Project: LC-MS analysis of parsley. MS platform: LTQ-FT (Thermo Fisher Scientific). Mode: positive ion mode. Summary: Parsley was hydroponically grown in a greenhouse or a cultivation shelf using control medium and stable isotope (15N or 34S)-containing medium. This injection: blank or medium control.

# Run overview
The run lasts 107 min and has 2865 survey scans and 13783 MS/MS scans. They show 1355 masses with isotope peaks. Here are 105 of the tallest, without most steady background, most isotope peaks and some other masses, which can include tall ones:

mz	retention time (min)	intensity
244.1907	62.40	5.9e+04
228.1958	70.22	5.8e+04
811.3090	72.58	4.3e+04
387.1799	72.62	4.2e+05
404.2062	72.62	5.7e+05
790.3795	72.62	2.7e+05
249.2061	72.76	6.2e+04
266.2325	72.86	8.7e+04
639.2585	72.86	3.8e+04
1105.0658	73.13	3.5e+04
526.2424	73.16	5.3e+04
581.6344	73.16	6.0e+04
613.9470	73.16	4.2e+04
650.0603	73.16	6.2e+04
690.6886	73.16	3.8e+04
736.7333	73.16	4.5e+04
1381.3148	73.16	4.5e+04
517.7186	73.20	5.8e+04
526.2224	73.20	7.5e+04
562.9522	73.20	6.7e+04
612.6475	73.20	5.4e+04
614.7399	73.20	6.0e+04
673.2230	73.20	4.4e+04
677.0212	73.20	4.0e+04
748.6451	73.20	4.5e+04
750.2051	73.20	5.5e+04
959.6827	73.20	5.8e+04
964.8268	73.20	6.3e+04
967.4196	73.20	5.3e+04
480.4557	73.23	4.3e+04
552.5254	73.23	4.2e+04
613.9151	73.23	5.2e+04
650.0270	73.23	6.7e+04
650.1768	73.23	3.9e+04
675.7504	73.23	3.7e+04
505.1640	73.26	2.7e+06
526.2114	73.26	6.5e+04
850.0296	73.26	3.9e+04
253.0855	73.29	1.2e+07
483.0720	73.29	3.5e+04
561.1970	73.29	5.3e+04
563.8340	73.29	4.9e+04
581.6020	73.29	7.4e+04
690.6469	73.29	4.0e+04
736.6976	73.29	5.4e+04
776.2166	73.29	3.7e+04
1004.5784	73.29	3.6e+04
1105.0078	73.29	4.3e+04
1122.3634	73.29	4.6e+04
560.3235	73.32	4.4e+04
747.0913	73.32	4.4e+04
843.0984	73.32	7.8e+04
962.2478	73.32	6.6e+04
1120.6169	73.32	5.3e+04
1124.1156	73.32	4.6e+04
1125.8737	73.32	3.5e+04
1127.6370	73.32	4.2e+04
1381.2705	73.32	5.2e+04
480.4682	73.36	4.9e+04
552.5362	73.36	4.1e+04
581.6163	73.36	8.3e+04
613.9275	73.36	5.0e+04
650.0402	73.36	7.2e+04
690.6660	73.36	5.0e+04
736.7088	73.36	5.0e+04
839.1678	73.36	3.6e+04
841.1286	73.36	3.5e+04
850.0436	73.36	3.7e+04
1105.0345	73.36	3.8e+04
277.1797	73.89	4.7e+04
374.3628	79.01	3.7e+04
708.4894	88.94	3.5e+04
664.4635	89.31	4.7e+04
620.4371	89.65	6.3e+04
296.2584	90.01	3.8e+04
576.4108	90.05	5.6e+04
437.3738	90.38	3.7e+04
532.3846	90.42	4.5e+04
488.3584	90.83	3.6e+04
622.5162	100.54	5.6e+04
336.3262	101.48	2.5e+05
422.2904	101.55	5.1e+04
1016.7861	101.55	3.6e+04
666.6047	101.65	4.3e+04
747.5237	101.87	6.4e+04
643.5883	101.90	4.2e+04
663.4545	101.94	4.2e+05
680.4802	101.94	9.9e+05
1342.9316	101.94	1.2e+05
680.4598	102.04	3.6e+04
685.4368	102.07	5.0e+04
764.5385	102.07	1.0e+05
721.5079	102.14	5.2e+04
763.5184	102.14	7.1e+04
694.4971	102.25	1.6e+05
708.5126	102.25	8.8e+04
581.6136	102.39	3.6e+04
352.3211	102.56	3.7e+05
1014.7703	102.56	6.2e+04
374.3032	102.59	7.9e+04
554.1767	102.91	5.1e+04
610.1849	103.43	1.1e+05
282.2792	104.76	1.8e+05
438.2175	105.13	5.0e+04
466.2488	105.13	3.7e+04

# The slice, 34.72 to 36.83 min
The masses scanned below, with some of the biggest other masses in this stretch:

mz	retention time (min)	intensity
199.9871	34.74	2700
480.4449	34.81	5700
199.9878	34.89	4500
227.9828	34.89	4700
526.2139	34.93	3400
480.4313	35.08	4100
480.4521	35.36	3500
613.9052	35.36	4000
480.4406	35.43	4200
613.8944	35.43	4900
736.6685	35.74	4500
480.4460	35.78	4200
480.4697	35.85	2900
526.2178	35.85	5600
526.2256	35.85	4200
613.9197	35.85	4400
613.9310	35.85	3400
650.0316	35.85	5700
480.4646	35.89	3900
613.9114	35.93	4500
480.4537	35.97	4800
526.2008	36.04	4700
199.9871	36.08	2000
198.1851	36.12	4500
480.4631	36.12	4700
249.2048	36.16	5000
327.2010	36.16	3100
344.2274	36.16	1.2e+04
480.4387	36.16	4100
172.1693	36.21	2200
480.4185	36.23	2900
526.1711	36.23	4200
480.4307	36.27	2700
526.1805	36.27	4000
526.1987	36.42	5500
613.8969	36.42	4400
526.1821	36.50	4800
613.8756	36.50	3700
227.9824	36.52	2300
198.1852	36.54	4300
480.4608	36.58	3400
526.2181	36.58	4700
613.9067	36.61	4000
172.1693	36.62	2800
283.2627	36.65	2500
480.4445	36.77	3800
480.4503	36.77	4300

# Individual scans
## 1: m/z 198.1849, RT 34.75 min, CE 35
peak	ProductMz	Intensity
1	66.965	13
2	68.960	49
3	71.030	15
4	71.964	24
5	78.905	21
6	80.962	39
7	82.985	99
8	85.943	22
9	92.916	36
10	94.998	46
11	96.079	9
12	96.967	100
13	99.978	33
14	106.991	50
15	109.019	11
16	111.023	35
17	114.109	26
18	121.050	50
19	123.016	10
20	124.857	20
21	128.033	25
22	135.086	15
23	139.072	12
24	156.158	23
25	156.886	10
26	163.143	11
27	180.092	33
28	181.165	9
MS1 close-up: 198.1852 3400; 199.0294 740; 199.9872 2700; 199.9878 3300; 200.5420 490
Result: Best ion formula, uncertain: C12H24NO+. Much of the strong signal is not assigned to this ion.

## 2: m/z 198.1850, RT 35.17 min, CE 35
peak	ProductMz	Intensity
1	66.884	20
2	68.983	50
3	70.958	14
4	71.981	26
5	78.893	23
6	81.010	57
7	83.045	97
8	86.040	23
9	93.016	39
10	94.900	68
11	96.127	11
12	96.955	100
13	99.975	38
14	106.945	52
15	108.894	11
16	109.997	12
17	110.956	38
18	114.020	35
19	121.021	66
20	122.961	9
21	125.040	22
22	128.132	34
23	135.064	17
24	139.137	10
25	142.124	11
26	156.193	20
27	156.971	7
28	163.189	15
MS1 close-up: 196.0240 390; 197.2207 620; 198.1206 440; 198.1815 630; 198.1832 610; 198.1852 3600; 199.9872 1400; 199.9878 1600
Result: Best ion formula, uncertain: C12H24NO+. Much of the strong signal is not assigned to this ion.

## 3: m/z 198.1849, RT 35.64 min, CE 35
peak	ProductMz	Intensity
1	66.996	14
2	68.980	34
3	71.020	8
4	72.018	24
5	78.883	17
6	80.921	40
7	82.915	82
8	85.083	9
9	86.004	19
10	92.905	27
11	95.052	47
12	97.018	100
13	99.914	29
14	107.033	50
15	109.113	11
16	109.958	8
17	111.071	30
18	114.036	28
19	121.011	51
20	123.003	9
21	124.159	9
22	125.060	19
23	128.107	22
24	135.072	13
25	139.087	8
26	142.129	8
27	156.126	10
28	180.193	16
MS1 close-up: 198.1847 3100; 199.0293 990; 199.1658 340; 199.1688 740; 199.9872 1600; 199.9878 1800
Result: Formula: undetermined. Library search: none.

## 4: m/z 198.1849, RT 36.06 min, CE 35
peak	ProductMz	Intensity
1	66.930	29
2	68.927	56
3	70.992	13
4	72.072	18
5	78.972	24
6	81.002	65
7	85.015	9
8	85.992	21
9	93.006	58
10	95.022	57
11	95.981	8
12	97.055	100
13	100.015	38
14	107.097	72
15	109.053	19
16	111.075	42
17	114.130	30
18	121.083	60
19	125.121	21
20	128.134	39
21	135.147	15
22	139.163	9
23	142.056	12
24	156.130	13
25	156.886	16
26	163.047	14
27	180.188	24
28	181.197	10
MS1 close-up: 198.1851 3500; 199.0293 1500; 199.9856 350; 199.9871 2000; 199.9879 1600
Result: Best ion formula, uncertain: C12H24NO+. Much of the strong signal is not assigned to this ion.

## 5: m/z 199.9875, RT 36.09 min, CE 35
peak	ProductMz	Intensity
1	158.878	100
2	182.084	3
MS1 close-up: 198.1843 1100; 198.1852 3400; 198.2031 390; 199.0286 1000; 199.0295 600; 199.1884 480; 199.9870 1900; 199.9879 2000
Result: Likely inorganic or metal-containing ion. A better scan would help confirm this. The spectrum may be mixed.

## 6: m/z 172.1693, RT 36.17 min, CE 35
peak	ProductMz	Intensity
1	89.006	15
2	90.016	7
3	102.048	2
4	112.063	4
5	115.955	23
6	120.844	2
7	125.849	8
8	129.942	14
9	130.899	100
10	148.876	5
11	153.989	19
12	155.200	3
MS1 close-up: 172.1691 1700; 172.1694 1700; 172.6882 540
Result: Best ion formula, uncertain: C10H22NO+. Much of the strong signal is not assigned to this ion. The spectrum may be mixed.

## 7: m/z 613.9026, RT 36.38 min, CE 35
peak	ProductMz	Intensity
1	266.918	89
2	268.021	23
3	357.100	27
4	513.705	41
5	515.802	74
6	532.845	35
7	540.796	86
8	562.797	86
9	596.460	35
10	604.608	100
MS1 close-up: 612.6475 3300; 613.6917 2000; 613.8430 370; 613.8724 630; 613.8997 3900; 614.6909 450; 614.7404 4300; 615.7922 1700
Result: Likely inorganic or metal-containing ion.

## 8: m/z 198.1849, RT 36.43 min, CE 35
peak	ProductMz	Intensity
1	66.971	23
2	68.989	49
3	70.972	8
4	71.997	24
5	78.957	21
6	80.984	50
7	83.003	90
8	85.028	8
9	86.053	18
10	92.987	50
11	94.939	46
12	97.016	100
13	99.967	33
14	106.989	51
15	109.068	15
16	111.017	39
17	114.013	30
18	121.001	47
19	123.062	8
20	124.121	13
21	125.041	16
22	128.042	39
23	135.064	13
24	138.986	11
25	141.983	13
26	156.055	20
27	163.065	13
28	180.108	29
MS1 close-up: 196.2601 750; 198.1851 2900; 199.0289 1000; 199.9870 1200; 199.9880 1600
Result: Best ion formula, uncertain: C12H24NO+. Much of the strong signal is not assigned to this ion.

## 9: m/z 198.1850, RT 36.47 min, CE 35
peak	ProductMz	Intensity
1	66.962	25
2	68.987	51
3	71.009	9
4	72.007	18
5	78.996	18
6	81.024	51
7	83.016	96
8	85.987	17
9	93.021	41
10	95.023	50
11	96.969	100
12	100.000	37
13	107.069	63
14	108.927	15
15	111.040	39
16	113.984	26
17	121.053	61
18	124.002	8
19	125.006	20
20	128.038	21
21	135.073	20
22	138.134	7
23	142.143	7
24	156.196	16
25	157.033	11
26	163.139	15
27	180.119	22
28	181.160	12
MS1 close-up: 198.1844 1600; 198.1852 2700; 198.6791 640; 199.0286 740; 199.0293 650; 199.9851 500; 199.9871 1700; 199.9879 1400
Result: Best ion formula, uncertain: C12H24NO+. Much of the strong signal is not assigned to this ion.

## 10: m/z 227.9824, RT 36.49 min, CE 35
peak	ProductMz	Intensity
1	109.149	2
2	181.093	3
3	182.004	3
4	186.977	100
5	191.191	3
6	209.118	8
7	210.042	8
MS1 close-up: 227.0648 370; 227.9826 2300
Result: Likely inorganic or metal-containing ion. A better scan would help confirm this.

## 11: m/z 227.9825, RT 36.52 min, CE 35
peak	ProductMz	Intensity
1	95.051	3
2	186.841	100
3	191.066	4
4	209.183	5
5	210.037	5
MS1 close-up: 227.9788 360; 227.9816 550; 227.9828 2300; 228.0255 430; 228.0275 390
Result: Likely inorganic or metal-containing ion. A better scan would help confirm this.

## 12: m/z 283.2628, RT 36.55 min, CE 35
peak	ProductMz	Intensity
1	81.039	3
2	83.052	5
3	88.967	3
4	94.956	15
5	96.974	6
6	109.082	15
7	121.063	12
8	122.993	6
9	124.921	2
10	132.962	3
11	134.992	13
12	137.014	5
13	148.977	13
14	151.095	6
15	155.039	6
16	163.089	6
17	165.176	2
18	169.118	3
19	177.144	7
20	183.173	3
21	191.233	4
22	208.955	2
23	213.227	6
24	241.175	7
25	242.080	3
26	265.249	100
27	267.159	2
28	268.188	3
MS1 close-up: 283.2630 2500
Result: Ion C18H35O2+, likely [M+H]+ of C18H34O2; structure open.

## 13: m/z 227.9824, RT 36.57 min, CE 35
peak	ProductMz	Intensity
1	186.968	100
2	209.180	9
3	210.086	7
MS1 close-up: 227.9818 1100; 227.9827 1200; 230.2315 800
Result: Likely inorganic or metal-containing ion. A better scan would help confirm this.

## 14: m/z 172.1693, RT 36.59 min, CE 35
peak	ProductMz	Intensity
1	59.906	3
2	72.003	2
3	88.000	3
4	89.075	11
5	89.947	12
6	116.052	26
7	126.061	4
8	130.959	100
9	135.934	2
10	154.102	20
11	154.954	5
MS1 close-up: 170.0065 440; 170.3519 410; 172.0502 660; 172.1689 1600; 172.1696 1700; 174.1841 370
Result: Best ion formula, uncertain: C10H22NO+. Much of the strong signal is not assigned to this ion. The spectrum may be mixed.

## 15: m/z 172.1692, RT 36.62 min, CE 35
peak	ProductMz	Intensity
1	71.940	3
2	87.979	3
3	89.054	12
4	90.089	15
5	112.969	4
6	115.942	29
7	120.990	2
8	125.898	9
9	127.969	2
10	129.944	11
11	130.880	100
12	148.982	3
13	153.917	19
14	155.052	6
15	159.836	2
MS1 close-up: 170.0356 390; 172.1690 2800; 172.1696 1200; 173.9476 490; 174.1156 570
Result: Best ion formula, uncertain: C10H22NO+. A better scan would help confirm this. Much of the strong signal is not assigned to this ion.

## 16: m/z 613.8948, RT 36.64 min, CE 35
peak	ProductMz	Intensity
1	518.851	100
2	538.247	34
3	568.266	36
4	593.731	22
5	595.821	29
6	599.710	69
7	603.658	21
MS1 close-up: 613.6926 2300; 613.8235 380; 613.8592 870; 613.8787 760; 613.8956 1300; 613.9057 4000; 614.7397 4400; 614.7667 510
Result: Likely inorganic or metal-containing ion. The spectrum may be mixed.

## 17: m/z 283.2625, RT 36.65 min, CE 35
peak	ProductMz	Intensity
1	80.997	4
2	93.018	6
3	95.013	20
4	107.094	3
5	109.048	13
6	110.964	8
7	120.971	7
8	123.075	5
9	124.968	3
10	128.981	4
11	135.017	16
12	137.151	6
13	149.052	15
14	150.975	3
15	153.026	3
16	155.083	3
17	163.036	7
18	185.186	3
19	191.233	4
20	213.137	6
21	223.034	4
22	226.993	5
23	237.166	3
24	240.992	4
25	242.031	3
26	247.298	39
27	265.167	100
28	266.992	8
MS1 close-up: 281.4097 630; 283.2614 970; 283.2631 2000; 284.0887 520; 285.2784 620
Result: Composition C18H35O2+; not identified further. A better scan would help confirm this. Much of the strong signal is not assigned to this ion.

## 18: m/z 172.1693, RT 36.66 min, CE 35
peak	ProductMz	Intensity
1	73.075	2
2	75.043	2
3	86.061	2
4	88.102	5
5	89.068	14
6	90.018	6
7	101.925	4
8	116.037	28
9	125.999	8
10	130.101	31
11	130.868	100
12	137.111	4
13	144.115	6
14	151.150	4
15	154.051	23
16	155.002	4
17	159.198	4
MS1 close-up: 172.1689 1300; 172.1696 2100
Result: Best ion formula, uncertain: C10H22NO+. Much of the strong signal is not assigned to this ion.

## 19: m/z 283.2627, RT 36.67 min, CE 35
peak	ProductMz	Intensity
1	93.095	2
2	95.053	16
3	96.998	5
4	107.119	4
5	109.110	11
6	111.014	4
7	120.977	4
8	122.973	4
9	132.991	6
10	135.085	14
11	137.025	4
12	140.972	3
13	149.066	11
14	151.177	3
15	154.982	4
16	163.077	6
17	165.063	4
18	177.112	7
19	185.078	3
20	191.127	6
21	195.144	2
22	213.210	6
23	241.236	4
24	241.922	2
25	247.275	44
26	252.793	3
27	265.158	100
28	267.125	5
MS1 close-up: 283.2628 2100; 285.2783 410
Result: Composition C18H35O2+; not identified further. A better scan would help confirm this. Much of the strong signal is not assigned to this ion.

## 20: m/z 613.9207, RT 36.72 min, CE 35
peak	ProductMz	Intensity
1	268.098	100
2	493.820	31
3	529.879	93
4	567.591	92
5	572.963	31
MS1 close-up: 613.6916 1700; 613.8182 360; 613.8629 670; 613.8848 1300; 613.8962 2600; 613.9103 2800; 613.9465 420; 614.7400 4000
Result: Likely inorganic or metal-containing ion.

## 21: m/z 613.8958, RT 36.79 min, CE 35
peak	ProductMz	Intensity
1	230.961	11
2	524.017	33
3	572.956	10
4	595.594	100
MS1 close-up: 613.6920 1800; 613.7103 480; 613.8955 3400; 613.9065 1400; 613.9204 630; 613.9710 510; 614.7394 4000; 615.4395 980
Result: Likely inorganic or metal-containing ion. The spectrum may be mixed.

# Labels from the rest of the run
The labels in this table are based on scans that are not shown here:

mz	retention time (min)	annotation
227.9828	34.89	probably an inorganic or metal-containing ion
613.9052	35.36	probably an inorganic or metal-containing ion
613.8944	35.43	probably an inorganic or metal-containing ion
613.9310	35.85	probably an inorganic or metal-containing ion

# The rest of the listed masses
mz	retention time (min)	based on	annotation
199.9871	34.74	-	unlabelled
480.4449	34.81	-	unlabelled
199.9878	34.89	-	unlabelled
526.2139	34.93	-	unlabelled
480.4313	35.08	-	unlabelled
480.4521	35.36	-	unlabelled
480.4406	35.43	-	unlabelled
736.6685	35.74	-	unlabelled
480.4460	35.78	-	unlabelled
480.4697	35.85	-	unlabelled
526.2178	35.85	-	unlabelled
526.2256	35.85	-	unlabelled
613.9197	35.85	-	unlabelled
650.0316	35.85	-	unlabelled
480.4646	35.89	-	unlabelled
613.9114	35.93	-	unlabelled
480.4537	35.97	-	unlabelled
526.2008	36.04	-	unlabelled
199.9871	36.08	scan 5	probably an inorganic or metal-containing ion
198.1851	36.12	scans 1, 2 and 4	tentatively C12H24NO+ (the spectrum may be mixed)
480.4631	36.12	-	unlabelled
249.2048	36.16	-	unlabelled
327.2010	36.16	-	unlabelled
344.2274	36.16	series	probably an ethoxylated polymer, one of a series with steps of C2H4O
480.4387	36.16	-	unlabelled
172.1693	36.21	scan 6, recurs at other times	tentatively C10H22NO+ (the spectrum may be mixed) (perhaps background, or a peak's tail)
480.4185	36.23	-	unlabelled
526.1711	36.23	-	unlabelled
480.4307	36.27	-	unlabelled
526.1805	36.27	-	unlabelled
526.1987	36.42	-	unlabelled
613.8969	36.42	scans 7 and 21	probably an inorganic or metal-containing ion
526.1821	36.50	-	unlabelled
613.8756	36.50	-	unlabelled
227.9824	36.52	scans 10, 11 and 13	probably an inorganic or metal-containing ion
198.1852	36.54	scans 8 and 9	tentatively C12H24NO+ (the spectrum may be mixed)
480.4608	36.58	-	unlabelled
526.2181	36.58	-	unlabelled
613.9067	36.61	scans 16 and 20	probably an inorganic or metal-containing ion
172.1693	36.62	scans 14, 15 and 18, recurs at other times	tentatively C10H22NO+ (the spectrum may be mixed) (perhaps background, or a peak's tail)
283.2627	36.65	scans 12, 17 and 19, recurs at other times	probably C18H34O2 [M+H]+ (perhaps background, or a peak's tail)
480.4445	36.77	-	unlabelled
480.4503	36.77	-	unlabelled